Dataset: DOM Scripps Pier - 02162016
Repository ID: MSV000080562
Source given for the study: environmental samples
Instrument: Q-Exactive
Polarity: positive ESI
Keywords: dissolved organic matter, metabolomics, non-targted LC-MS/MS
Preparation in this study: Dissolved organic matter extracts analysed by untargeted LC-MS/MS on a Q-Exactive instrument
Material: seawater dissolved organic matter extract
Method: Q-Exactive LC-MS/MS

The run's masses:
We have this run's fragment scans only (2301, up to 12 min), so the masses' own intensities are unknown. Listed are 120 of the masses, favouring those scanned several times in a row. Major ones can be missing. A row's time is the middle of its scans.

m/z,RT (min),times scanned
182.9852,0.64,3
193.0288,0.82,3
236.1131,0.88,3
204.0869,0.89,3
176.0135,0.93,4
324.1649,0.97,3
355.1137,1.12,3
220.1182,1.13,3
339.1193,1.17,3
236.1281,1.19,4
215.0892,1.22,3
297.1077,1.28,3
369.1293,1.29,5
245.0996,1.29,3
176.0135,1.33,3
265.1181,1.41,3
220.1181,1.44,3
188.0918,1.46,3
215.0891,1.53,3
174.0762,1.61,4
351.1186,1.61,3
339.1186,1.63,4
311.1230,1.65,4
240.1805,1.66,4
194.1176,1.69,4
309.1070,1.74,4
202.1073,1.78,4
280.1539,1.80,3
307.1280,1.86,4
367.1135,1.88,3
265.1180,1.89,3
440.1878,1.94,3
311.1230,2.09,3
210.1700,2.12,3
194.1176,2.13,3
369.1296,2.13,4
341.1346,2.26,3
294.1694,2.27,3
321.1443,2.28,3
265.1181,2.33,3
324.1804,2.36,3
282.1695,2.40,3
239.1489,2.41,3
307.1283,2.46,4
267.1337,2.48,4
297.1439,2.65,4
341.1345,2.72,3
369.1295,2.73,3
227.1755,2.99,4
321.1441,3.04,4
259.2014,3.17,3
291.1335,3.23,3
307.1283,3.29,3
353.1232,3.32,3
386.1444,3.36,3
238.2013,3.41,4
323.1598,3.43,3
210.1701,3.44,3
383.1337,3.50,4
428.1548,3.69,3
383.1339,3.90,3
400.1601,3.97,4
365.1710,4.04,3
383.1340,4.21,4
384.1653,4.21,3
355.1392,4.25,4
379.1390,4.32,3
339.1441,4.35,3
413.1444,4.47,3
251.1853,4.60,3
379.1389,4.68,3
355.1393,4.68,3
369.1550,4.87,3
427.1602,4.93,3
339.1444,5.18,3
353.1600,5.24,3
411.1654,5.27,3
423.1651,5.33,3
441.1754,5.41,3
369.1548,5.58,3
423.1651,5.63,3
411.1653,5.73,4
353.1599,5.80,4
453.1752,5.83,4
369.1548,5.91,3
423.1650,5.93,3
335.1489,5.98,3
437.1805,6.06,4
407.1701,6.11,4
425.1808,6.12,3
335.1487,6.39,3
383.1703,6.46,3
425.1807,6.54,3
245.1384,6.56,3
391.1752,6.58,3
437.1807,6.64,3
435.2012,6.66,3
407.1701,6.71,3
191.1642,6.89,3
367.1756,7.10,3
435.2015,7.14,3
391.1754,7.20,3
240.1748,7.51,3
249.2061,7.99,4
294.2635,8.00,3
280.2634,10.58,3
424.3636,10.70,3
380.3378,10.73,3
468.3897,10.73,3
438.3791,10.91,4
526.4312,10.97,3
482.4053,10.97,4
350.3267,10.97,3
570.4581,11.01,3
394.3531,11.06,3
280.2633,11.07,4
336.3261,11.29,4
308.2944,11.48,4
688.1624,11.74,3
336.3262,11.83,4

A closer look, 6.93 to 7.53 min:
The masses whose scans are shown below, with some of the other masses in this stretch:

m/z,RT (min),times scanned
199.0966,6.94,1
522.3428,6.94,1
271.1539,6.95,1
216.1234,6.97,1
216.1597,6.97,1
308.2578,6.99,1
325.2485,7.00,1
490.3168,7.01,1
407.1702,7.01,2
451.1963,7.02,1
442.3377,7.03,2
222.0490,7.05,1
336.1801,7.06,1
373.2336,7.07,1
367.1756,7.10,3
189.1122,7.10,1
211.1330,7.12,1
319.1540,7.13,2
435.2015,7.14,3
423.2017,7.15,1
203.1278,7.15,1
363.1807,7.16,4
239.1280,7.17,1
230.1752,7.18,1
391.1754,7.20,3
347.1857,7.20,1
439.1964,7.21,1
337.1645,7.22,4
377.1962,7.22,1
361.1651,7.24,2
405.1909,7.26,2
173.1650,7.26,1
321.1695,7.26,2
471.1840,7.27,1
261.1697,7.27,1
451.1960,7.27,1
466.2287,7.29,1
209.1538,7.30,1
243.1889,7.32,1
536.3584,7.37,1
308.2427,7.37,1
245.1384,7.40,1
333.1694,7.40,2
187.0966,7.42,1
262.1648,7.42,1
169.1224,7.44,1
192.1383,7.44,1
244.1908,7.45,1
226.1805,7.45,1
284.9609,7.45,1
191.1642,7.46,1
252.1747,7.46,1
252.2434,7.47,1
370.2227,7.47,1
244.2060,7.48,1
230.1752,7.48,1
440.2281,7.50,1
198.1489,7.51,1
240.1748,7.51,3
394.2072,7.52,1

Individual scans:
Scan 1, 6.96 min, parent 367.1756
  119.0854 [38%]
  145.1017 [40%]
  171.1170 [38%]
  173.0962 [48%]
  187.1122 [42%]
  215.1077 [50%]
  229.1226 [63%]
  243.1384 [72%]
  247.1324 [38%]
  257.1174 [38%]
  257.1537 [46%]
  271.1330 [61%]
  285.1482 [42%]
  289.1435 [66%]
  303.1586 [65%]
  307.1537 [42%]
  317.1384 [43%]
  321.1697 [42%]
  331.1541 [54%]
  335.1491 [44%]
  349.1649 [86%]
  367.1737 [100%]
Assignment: Likely formula C19H26O7 ([M+H]+, ion C19H27O7+). Estimated probability 0.93.
Fragment ions:
- m/z 367.1737 C19H27O7+ precursor
- m/z 349.1649 C19H25O6+
- m/z 335.1491 C18H23O6+
- m/z 331.1541 C19H23O5+
- m/z 321.1697 C18H25O5+
- m/z 317.1384 C18H21O5+
- m/z 307.1537 C17H23O5+
- m/z 303.1586 C18H23O4+
- m/z 289.1435 C17H21O4+
- m/z 285.1482 C18H21O3+
- m/z 271.1330 C17H19O3+
- m/z 257.1537 C17H21O2+
- m/z 257.1174 C16H17O3+
- m/z 247.1324 C15H19O3+
- m/z 243.1384 C16H19O2+
- m/z 229.1226 C15H17O2+
- m/z 215.1077 C14H15O2+
- m/z 187.1122 C13H15O+
- m/z 173.0962 C12H13O+
- m/z 171.1170 C13H15+
- m/z 145.1017 C11H13+
- m/z 119.0854 C9H11+

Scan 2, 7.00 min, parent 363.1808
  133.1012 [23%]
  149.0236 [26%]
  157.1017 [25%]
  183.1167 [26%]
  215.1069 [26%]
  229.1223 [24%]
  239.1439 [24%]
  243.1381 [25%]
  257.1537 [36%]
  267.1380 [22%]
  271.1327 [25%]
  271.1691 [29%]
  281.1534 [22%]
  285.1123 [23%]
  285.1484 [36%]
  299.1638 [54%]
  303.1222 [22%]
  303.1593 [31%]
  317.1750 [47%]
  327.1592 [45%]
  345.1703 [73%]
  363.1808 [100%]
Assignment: Composition C20H27O6+; not identified further. Estimated probability 1.00.
Fragment ions:
- m/z 363.1808 C20H27O6+ precursor
- m/z 345.1703 C20H25O5+
- m/z 327.1592 C20H23O4+
- m/z 317.1750 C19H25O4+
- m/z 303.1593 C18H23O4+
- m/z 303.1222 C17H19O5+
- m/z 299.1638 C19H23O3+
- m/z 285.1484 C18H21O3+
- m/z 285.1123 C17H17O4+
- m/z 281.1534 C19H21O2+
- m/z 271.1691 C18H23O2+
- m/z 271.1327 C17H19O3+
- m/z 267.1380 C18H19O2+
- m/z 257.1537 C17H21O2+
- m/z 243.1381 C16H19O2+
- m/z 239.1439 C17H19O+
- m/z 229.1223 C15H17O2+
- m/z 215.1069 C14H15O2+
- m/z 183.1167 C14H15+
- m/z 157.1017 C12H13+
- m/z 149.0236 C8H5O3+
- m/z 133.1012 C10H13+

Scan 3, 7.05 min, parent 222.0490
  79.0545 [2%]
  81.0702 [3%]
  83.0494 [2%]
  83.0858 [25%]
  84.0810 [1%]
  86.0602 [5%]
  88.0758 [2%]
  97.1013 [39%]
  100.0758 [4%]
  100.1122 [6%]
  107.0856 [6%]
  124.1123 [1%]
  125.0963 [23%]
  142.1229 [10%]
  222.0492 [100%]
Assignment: [M+H]+ of C8H16BrNO; best candidate, uncertain: 8-bromooctanamide, NC(=O)CCCCCCCBr. Estimated probability 0.51. Class: Fatty Acyls.
Fragment ions:
- m/z 222.0492 C8H17BrNO+ precursor
- m/z 142.1229 C8H16NO+
- m/z 107.0856 C8H11+
- m/z 100.1122 C6H14N+
- m/z 100.0758 C5H10NO+
- m/z 97.1013 C7H13+
- m/z 88.0758 C4H10NO+
- m/z 86.0602 C4H8NO+
- m/z 83.0858 C6H11+
- m/z 83.0494 C5H7O+
- m/z 81.0702 C6H9+
- m/z 79.0545 C6H7+
Possible structures for C8H16BrNO [M+H]+ (probability):
- 8-bromooctanamide, NC(=O)CCCCCCCBr (0.51)
- other (0.49)

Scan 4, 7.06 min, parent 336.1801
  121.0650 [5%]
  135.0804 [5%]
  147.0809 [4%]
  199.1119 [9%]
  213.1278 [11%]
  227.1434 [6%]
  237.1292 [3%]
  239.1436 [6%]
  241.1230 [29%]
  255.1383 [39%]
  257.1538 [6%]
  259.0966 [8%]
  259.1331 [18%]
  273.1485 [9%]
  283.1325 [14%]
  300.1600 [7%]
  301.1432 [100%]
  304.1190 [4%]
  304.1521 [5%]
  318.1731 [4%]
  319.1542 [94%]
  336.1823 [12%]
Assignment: Composition C18H26NO5+; not identified further. Estimated probability 1.00.
Fragment ions:
- m/z 336.1823 C18H26NO5+ precursor
- m/z 319.1542 C18H23O5+
- m/z 301.1432 C18H21O4+
- m/z 300.1600 C18H22NO3+
- m/z 283.1325 C18H19O3+
- m/z 273.1485 C17H21O3+
- m/z 259.1331 C16H19O3+
- m/z 259.0966 C15H15O4+
- m/z 257.1538 C17H21O2+
- m/z 255.1383 C17H19O2+
- m/z 241.1230 C16H17O2+
- m/z 239.1436 C17H19O+
- m/z 227.1434 C16H19O+
- m/z 213.1278 C15H17O+
- m/z 199.1119 C14H15O+
- m/z 135.0804 C9H11O+
- m/z 121.0650 C8H9O+

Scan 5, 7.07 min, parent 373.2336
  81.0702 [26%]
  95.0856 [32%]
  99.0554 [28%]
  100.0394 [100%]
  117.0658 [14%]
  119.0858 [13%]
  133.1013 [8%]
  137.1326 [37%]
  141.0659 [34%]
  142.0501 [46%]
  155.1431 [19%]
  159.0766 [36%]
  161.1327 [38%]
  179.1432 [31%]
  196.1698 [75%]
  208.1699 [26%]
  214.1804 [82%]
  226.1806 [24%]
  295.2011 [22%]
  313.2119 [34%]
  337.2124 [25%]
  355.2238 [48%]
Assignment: Likely formula C18H32N2O6 ([M+H]+, ion C18H33N2O6+). Estimated probability 0.72.
Fragment ions:
- m/z 355.2238 C18H31N2O5+
- m/z 337.2124 C18H29N2O4+
- m/z 313.2119 C16H29N2O4+
- m/z 295.2011 C16H27N2O3+
- m/z 226.1806 C13H24NO2+
- m/z 214.1804 C12H24NO2+
- m/z 208.1699 C13H22NO+
- m/z 196.1698 C12H22NO+
- m/z 179.1432 C12H19O+
- m/z 161.1327 C12H17+
- m/z 159.0766 C6H11N2O3+
- m/z 155.1431 C10H19O+
- m/z 142.0501 C6H8NO3+
- m/z 141.0659 C6H9N2O2+
- m/z 137.1326 C10H17+
- m/z 133.1013 C10H13+
- m/z 119.0858 C9H11+
- m/z 117.0658 C4H9N2O2+
- m/z 100.0394 C4H6NO2+
- m/z 99.0554 C4H7N2O+
- m/z 95.0856 C7H11+
- m/z 81.0702 C6H9+

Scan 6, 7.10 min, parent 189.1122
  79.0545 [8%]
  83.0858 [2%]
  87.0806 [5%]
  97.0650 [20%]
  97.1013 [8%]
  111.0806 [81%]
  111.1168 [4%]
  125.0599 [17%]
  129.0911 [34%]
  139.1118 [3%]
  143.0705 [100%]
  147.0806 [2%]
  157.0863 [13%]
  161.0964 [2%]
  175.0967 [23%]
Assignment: Composition C9H17O4+; not identified further. Estimated probability 1.00.
Fragment ions:
- m/z 175.0967 C8H15O4+
- m/z 157.0863 C8H13O3+
- m/z 143.0705 C7H11O3+
- m/z 129.0911 C7H13O2+
- m/z 125.0599 C7H9O2+
- m/z 111.0806 C7H11O+
- m/z 97.1013 C7H13+
- m/z 97.0650 C6H9O+
- m/z 87.0806 C5H11O+
- m/z 79.0545 C6H7+

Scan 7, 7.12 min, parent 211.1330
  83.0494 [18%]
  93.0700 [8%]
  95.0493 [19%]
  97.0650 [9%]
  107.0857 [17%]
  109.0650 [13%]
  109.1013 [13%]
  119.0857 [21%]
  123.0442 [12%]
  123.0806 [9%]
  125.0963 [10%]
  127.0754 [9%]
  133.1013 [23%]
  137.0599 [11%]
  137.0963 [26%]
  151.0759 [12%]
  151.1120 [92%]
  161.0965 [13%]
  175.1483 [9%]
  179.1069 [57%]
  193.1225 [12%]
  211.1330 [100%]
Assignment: Composition C12H19O3+; not identified further. Estimated probability 1.00.
Fragment ions:
- m/z 211.1330 C12H19O3+ precursor
- m/z 193.1225 C12H17O2+
- m/z 179.1069 C11H15O2+
- m/z 161.0965 C11H13O+
- m/z 151.1120 C10H15O+
- m/z 151.0759 C9H11O2+
- m/z 137.0963 C9H13O+
- m/z 137.0599 C8H9O2+
- m/z 133.1013 C10H13+
- m/z 127.0754 C7H11O2+
- m/z 125.0963 C8H13O+
- m/z 123.0806 C8H11O+
- m/z 123.0442 C7H7O2+
- m/z 119.0857 C9H11+
- m/z 109.1013 C8H13+
- m/z 109.0650 C7H9O+
- m/z 107.0857 C8H11+
- m/z 97.0650 C6H9O+
- m/z 95.0493 C6H7O+
- m/z 93.0700 C7H9+
- m/z 83.0494 C5H7O+

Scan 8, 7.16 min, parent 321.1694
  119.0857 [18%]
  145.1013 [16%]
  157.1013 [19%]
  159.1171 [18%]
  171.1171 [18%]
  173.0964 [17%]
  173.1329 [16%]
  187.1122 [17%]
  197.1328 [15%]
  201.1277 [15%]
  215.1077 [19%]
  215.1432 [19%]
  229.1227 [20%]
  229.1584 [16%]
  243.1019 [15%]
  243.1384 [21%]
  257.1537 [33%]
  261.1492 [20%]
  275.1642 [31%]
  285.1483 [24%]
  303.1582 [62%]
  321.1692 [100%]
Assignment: Composition C18H25O5+; not identified further. Estimated probability 0.98.
Fragment ions:
- m/z 321.1692 C18H25O5+ precursor
- m/z 285.1483 C18H21O3+
- m/z 275.1642 C17H23O3+
- m/z 261.1492 C16H21O3+
- m/z 257.1537 C17H21O2+
- m/z 243.1384 C16H19O2+
- m/z 243.1019 C15H15O3+
- m/z 229.1584 C16H21O+
- m/z 229.1227 C15H17O2+
- m/z 215.1432 C15H19O+
- m/z 215.1077 C14H15O2+
- m/z 201.1277 C14H17O+
- m/z 197.1328 C15H17+
- m/z 187.1122 C13H15O+
- m/z 173.1329 C13H17+
- m/z 173.0964 C12H13O+
- m/z 171.1171 C13H15+
- m/z 159.1171 C12H15+
- m/z 157.1013 C12H13+
- m/z 145.1013 C11H13+
- m/z 119.0857 C9H11+

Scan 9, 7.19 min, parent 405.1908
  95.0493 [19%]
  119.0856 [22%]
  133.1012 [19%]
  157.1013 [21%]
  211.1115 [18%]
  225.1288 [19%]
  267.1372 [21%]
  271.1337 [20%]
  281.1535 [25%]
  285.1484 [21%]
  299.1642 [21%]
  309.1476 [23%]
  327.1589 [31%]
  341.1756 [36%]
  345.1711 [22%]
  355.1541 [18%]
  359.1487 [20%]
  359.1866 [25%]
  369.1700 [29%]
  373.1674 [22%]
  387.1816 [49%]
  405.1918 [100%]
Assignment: Composition C22H29O7+; not identified further. Estimated probability 1.00.
Fragment ions:
- m/z 405.1918 C22H29O7+ precursor
- m/z 387.1816 C22H27O6+
- m/z 369.1700 C22H25O5+
- m/z 359.1866 C21H27O5+
- m/z 359.1487 C20H23O6+
- m/z 355.1541 C21H23O5+
- m/z 345.1711 C20H25O5+
- m/z 341.1756 C21H25O4+
- m/z 327.1589 C20H23O4+
- m/z 299.1642 C19H23O3+
- m/z 285.1484 C18H21O3+
- m/z 281.1535 C19H21O2+
- m/z 271.1337 C17H19O3+
- m/z 211.1115 C15H15O+
- m/z 157.1013 C12H13+
- m/z 133.1012 C10H13+
- m/z 119.0856 C9H11+
- m/z 95.0493 C6H7O+

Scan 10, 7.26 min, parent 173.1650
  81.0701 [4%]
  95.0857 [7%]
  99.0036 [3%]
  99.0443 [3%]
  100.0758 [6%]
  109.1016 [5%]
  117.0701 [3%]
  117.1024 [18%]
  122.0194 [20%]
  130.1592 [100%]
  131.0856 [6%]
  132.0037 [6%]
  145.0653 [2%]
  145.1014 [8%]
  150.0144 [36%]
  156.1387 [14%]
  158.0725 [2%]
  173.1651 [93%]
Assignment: Likely formula C9H20N2O ([M+H]+, ion C9H21N2O+). Estimated probability 1.00. Class: Organic carbonic acids and derivatives.
Fragment ions:
- m/z 173.1651 C9H21N2O+ precursor
- m/z 156.1387 C9H18NO+
- m/z 130.1592 C8H20N+
- m/z 117.1024 C5H13N2O+
- m/z 109.1016 C8H13+
- m/z 100.0758 C5H10NO+
- m/z 95.0857 C7H11+
Possible structures for C9H20N2O [M+H]+ (probability):
- 1,1-dibutylurea, CCCCN(CCCC)C(N)=O (0.37)
- other (0.63)

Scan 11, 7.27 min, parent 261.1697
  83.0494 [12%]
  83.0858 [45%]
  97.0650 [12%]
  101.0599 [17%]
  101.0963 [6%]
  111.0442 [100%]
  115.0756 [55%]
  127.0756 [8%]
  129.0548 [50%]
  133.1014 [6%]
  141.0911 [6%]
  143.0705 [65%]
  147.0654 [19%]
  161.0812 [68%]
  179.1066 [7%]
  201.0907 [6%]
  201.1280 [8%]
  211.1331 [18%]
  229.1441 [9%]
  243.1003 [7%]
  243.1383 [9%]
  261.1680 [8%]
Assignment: Likely formula C13H24O5 ([M+H]+, ion C13H25O5+). Estimated probability 0.99.
Fragment ions:
- m/z 261.1680 C13H25O5+ precursor
- m/z 229.1441 C12H21O4+
- m/z 211.1331 C12H19O3+
- m/z 179.1066 C11H15O2+
- m/z 161.0812 C7H13O4+
- m/z 147.0654 C6H11O4+
- m/z 143.0705 C7H11O3+
- m/z 141.0911 C8H13O2+
- m/z 133.1014 C10H13+
- m/z 129.0548 C6H9O3+
- m/z 127.0756 C7H11O2+
- m/z 115.0756 C6H11O2+
- m/z 111.0442 C6H7O2+
- m/z 101.0963 C6H13O+
- m/z 101.0599 C5H9O2+
- m/z 97.0650 C6H9O+
- m/z 83.0858 C6H11+
- m/z 83.0494 C5H7O+
Possible structures for C13H24O5 [M+H]+ (probability):
- 6-O-(6-hydroxyhexyl) 1-O-methyl hexanedioate, COC(=O)CCCCC(=O)OCCCCCCO (0.10)
- other (0.90)

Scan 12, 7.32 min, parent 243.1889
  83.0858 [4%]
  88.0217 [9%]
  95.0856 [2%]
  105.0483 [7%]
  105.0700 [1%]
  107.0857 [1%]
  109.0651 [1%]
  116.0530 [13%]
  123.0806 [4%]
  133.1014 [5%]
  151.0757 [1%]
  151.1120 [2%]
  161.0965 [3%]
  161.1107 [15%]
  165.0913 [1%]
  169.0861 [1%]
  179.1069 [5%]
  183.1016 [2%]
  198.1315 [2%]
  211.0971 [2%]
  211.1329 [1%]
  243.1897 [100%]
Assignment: Ranked ion formulas (unconfirmed): C13H27N2S+ 0.46. Losses from the precursor: C2H7N to 198.1315. Low-mass fragments fit 95.0856 C7H11+, 83.0858 C6H11+.

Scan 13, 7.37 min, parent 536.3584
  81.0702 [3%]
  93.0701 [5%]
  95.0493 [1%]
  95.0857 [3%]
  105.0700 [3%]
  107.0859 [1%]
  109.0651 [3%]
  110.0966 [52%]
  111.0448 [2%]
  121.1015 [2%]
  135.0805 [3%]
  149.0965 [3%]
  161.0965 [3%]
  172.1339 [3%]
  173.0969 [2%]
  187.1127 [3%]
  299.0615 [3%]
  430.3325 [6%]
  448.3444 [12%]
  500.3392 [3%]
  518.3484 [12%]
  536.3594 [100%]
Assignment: Composition C30H50NO7+; not identified further. Estimated probability 0.99.
Fragment ions:
- m/z 536.3594 C30H50NO7+ precursor
- m/z 518.3484 C30H48NO6+
- m/z 500.3392 C30H46NO5+
- m/z 448.3444 C27H46NO4+
- m/z 430.3325 C27H44NO3+
- m/z 187.1127 C13H15O+
- m/z 173.0969 C12H13O+
- m/z 172.1339 C9H18NO2+
- m/z 161.0965 C11H13O+
- m/z 149.0965 C10H13O+
- m/z 135.0805 C9H11O+
- m/z 121.1015 C9H13+
- m/z 111.0448 C6H7O2+
- m/z 110.0966 C7H12N+
- m/z 109.0651 C7H9O+
- m/z 105.0700 C8H9+
- m/z 95.0857 C7H11+
- m/z 93.0701 C7H9+
- m/z 81.0702 C6H9+

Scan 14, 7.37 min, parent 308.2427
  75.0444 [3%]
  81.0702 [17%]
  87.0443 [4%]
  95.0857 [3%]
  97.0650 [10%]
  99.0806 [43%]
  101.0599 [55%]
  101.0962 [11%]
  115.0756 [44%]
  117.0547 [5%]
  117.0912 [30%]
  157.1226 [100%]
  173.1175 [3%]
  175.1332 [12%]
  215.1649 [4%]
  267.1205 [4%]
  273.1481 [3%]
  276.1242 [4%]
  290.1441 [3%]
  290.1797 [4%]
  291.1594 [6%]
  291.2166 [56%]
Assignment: Likely formula C15H30O5 ([M+NH4]+, ion C15H34NO5+). Estimated probability 0.90.
Fragment ions:
- m/z 291.2166 C15H31O5+
- m/z 215.1649 C12H23O3+
- m/z 175.1332 C9H19O3+
- m/z 157.1226 C9H17O2+
- m/z 117.0912 C6H13O2+
- m/z 117.0547 C5H9O3+
- m/z 115.0756 C6H11O2+
- m/z 101.0962 C6H13O+
- m/z 101.0599 C5H9O2+
- m/z 99.0806 C6H11O+
- m/z 97.0650 C6H9O+
- m/z 87.0443 C4H7O2+
- m/z 81.0702 C6H9+

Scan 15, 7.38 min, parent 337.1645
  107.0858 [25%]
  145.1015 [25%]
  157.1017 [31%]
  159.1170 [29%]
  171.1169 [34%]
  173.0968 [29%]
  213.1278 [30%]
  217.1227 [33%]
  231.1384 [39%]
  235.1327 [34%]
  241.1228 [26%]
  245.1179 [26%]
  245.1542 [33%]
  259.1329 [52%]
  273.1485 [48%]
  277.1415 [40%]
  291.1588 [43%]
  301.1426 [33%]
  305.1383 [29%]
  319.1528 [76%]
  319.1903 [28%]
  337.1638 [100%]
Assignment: Likely formula C18H24O6 ([M+H]+, ion C18H25O6+). Estimated probability 0.91.
Fragment ions:
- m/z 337.1638 C18H25O6+ precursor
- m/z 305.1383 C17H21O5+
- m/z 291.1588 C17H23O4+
- m/z 273.1485 C17H21O3+
- m/z 259.1329 C16H19O3+
- m/z 245.1542 C16H21O2+
- m/z 245.1179 C15H17O3+
- m/z 241.1228 C16H17O2+
- m/z 235.1327 C14H19O3+
- m/z 231.1384 C15H19O2+
- m/z 217.1227 C14H17O2+
- m/z 213.1278 C15H17O+
- m/z 173.0968 C12H13O+
- m/z 171.1169 C13H15+
- m/z 159.1170 C12H15+
- m/z 157.1017 C12H13+
- m/z 145.1015 C11H13+
- m/z 107.0858 C8H11+

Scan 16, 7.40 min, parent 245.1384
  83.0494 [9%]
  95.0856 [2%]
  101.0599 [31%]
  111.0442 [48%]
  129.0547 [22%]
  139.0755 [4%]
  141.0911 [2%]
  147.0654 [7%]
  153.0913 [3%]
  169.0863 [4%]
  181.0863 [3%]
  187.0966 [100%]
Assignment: Composition C12H21O5+; not identified further. Estimated probability 0.99.
Fragment ions:
- m/z 187.0966 C9H15O4+
- m/z 147.0654 C6H11O4+
- m/z 129.0547 C6H9O3+
- m/z 111.0442 C6H7O2+
- m/z 101.0599 C5H9O2+
- m/z 83.0494 C5H7O+

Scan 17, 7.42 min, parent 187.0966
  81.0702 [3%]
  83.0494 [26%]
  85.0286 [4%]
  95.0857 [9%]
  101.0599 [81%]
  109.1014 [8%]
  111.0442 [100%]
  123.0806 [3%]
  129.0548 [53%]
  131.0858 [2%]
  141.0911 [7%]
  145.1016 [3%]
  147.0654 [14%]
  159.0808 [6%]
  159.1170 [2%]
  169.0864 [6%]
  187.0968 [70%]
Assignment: Composition C9H15O4+; not identified further. Estimated probability 0.99.
Fragment ions:
- m/z 187.0968 C9H15O4+ precursor
- m/z 169.0864 C9H13O3+
- m/z 147.0654 C6H11O4+
- m/z 141.0911 C8H13O2+
- m/z 129.0548 C6H9O3+
- m/z 111.0442 C6H7O2+
- m/z 109.1014 C8H13+
- m/z 101.0599 C5H9O2+
- m/z 95.0857 C7H11+
- m/z 83.0494 C5H7O+

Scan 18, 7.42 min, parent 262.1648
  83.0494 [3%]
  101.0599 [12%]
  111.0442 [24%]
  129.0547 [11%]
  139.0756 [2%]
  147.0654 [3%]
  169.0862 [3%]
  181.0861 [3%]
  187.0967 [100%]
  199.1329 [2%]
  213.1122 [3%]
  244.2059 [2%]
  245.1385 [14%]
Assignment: Likely formula C12H20O5 ([M+NH4]+, ion C12H24NO5+). Estimated probability 0.96.
Fragment ions:
- m/z 245.1385 C12H21O5+
- m/z 187.0967 C9H15O4+
- m/z 129.0547 C6H9O3+
- m/z 111.0442 C6H7O2+
- m/z 101.0599 C5H9O2+

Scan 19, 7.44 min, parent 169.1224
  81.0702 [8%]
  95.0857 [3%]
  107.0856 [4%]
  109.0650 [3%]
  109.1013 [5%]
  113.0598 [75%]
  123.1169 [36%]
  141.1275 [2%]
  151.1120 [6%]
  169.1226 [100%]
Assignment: Likely formula C10H16O2 ([M+H]+, ion C10H17O2+). Estimated probability 0.93.
Fragment ions:
- m/z 169.1226 C10H17O2+ precursor
- m/z 151.1120 C10H15O+
- m/z 123.1169 C9H15+
- m/z 113.0598 C6H9O2+
- m/z 109.1013 C8H13+
- m/z 109.0650 C7H9O+
- m/z 107.0856 C8H11+
- m/z 95.0857 C7H11+
- m/z 81.0702 C6H9+
Possible structures for C10H16O2 [M+H]+ (probability):
- 2-hydroxy-3-(2-methylbutyl)cyclopent-2-en-1-one, CCC(C)CC1=C(O)C(=O)CC1 (0.23)
- 2-hydroxy-3-(3-methylbutyl)cyclopent-2-en-1-one, CC(C)CCC1=C(O)C(=O)CC1 (0.04)
- 2-hydroxy-3-pentylcyclopent-2-en-1-one, CCCCCC1=C(O)C(=O)CC1 (0.03)
- other (0.70)

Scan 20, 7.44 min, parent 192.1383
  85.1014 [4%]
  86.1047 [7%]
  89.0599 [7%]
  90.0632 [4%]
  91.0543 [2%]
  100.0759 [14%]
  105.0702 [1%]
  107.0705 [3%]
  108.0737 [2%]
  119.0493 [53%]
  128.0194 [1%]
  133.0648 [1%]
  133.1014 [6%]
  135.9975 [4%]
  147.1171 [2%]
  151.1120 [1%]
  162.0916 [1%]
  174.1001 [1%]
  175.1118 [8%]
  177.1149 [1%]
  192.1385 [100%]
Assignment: [M+H]+ of C12H17NO; best candidate, uncertain: DEET, CCN(CC)C(=O)c1cccc(C)c1. Estimated probability 0.62. Class: Benzene and substituted derivatives.
Fragment ions:
- m/z 192.1385 C12H18NO+ precursor
- m/z 175.1118 C12H15O+
- m/z 147.1171 C11H15+
- m/z 133.1014 C10H13+
- m/z 119.0493 C8H7O+
- m/z 100.0759 C5H10NO+
- m/z 91.0543 C7H7+
- m/z 85.1014 C6H13+
Possible structures for C12H17NO [M+H]+ (probability):
- DEET, CCN(CC)C(=O)c1cccc(C)c1 (0.62)
- N,N-diethyl-4-methylbenzamide, CCN(CC)C(=O)c1ccc(C)cc1 (0.05)
- other (0.33)

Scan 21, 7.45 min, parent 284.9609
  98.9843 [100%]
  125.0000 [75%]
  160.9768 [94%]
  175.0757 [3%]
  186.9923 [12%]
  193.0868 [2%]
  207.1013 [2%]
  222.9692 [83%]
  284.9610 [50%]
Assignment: Level 2: Tris(2-chloroethyl) phosphate | C6H12Cl3O4P | [M+H]+ | O=P(OCCCl)(OCCCl)OCCCl

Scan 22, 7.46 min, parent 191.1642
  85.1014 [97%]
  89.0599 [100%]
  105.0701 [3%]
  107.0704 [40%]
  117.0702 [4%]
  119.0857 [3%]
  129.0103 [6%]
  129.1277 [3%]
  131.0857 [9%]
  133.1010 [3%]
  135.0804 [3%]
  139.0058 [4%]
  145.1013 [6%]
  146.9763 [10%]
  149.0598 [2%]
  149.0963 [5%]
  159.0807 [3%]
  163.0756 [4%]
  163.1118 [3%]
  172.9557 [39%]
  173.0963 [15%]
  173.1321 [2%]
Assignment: Likely formula C10H22O3 ([M+H]+, ion C10H23O3+). Estimated probability 0.96. Class: Organooxygen compounds.
Fragment ions:
- m/z 107.0704 C4H11O3+
- m/z 89.0599 C4H9O2+
- m/z 85.1014 C6H13+
Possible structures for C10H22O3 [M+H]+ (probability):
- 2-[2-(Hexyloxy)ethoxy]ethanol, CCCCCCOCCOCCO (0.28)
- 2-[2-(3-methylpentoxy)ethoxy]ethanol, CCC(C)CCOCCOCCO (0.04)
- other (0.68)

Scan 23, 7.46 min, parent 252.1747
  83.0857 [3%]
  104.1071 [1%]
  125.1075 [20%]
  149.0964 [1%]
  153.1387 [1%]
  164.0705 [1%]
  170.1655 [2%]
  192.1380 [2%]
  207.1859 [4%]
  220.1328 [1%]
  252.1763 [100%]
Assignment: No confident match or formula.

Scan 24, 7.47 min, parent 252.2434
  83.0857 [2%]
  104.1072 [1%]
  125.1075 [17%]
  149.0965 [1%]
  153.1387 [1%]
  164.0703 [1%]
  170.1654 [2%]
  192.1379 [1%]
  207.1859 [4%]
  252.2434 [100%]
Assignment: [M+H]+ of C15H29N3; best candidate, uncertain: 2,3-dicyclohexyl-1,1-dimethylguanidine, CN(C)C(=NC1CCCCC1)NC1CCCCC1. Estimated probability 0.51. Class: Organonitrogen compounds.
Fragment ions:
- m/z 252.2434 C15H30N3+ precursor
- m/z 207.1859 C13H23N2+
- m/z 170.1654 C9H20N3+
- m/z 153.1387 C9H17N2+
- m/z 125.1075 C7H13N2+
- m/z 83.0857 C6H11+
Possible structures for C15H29N3 [M+H]+ (probability):
- 2,3-dicyclohexyl-1,1-dimethylguanidine, CN(C)C(=NC1CCCCC1)NC1CCCCC1 (0.51)
- other (0.49)

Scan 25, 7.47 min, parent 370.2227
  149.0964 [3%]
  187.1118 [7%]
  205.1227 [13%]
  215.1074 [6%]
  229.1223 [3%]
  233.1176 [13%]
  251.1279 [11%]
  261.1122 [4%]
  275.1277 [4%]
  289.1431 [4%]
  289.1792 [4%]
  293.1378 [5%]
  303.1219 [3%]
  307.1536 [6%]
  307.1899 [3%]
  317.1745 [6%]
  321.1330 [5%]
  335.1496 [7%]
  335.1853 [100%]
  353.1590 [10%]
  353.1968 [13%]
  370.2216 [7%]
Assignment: Likely formula C19H28O6 ([M+NH4]+, ion C19H32NO6+). Estimated probability 0.98.
Fragment ions:
- m/z 370.2216 C19H32NO6+ precursor
- m/z 353.1968 C19H29O6+
- m/z 335.1853 C19H27O5+
- m/z 317.1745 C19H25O4+
- m/z 307.1536 C17H23O5+
- m/z 293.1378 C16H21O5+
- m/z 289.1792 C18H25O3+
- m/z 275.1277 C16H19O4+
- m/z 251.1279 C14H19O4+
- m/z 205.1227 C13H17O2+
- m/z 187.1118 C13H15O+

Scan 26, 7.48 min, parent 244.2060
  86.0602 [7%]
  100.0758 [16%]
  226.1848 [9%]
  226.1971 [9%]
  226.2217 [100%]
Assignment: No annotation.

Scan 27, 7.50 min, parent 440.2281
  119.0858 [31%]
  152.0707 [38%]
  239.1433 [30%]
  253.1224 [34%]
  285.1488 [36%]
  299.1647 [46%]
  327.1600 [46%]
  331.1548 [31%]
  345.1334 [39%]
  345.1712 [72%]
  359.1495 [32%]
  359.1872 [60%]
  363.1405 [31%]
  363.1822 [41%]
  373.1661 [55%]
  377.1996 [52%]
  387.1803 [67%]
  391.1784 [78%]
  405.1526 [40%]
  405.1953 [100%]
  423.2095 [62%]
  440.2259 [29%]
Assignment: Composition C22H34NO8+; not identified further. Estimated probability 1.00.
Fragment ions:
- m/z 440.2259 C22H34NO8+ precursor
- m/z 387.1803 C22H27O6+
- m/z 373.1661 C21H25O6+
- m/z 359.1495 C20H23O6+
- m/z 345.1712 C20H25O5+
- m/z 345.1334 C19H21O6+
- m/z 331.1548 C19H23O5+
- m/z 327.1600 C20H23O4+
- m/z 299.1647 C19H23O3+
- m/z 239.1433 C17H19O+
- m/z 152.0707 C8H10NO2+
- m/z 119.0858 C9H11+

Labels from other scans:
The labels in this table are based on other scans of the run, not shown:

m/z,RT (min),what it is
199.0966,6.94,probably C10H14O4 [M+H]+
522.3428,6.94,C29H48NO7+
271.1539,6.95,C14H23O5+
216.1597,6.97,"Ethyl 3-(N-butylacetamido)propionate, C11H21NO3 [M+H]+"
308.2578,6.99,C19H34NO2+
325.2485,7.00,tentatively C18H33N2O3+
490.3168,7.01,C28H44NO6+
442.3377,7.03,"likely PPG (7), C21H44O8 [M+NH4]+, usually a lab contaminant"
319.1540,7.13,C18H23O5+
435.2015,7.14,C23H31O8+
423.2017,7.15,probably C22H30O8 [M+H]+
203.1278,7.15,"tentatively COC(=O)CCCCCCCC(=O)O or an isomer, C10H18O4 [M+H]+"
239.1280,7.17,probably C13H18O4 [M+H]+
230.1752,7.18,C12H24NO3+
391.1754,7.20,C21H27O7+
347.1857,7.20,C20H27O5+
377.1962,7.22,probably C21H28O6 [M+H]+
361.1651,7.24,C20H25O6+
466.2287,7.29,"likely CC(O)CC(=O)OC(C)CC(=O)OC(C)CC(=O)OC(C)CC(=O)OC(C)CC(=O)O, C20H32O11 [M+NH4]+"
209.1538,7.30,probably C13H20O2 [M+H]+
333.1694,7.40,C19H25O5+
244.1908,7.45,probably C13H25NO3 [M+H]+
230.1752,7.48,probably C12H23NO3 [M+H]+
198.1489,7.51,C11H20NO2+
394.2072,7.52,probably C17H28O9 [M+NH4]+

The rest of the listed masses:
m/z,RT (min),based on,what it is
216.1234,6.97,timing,probably [M+NH4]+ of the molecule that gives 199.0966 (C10H14O4)
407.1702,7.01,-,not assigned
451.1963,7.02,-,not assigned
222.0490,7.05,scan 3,"tentatively 8-bromooctanamide, C8H16BrNO [M+H]+"
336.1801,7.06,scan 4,C18H26NO5+
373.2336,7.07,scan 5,probably C18H32N2O6 [M+H]+
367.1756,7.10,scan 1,probably C19H26O7 [M+H]+
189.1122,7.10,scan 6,C9H17O4+
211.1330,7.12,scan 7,C12H19O3+
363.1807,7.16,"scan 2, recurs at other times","C20H27O6+ (perhaps background, or a peak's tail)"
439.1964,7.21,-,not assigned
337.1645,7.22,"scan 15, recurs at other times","probably C18H24O6 [M+H]+ (perhaps background, or a peak's tail)"
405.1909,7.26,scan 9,C22H29O7+
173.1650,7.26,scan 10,probably C9H20N2O [M+H]+
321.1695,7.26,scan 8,C18H25O5+
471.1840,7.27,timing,probably [M+Na]+ of the molecule that gives 466.2287 (C20H32O11)
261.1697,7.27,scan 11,probably C13H24O5 [M+H]+
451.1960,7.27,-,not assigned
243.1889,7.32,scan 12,not assigned
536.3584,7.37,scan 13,C30H50NO7+
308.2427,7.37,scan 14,probably C15H30O5 [M+NH4]+
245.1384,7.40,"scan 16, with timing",probably [M+H]+ of the molecule that gives 262.1648 (C12H20O5)
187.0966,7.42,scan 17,C9H15O4+
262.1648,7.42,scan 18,probably C12H20O5 [M+NH4]+
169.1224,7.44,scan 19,probably C10H16O2 [M+H]+
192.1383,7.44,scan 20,"tentatively DEET, C12H17NO [M+H]+"
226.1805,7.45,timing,probably [M+H-H2O]+ of the molecule that gives 244.1908 (C13H25NO3)
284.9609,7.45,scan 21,"putatively Tris(2-chloroethyl) phosphate, C6H12Cl3O4P [M+H]+, usually a lab contaminant"
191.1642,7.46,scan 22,probably C10H22O3 [M+H]+
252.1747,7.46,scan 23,not assigned
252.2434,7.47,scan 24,"tentatively 2,3-dicyclohexyl-1,1-dimethylguanidine, C15H29N3 [M+H]+, usually a lab contaminant"
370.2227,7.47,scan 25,probably C19H28O6 [M+NH4]+
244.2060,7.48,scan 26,not assigned
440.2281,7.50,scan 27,C22H34NO8+
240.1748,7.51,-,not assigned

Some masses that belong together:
- At 6.94 min, 2 masses probably come from one molecule, C10H14O4: 199.0966 [M+H]+ and 216.1234 [M+NH4]+.
- At 7.29 min, 2 masses probably come from one molecule, likely CC(O)CC(=O)OC(C)CC(=O)OC(C)CC(=O)OC(C)CC(=O)OC(C)CC(=O)O (C20H32O11): 466.2287 [M+NH4]+ and 471.1840 [M+Na]+.
- At 7.42 min, 2 masses probably come from one molecule, C12H20O5: 262.1648 [M+NH4]+ and 245.1384 [M+H]+.
- At 7.45 min, 2 masses probably come from one molecule, C13H25NO3: 244.1908 [M+H]+ and 226.1805 [M+H-H2O]+.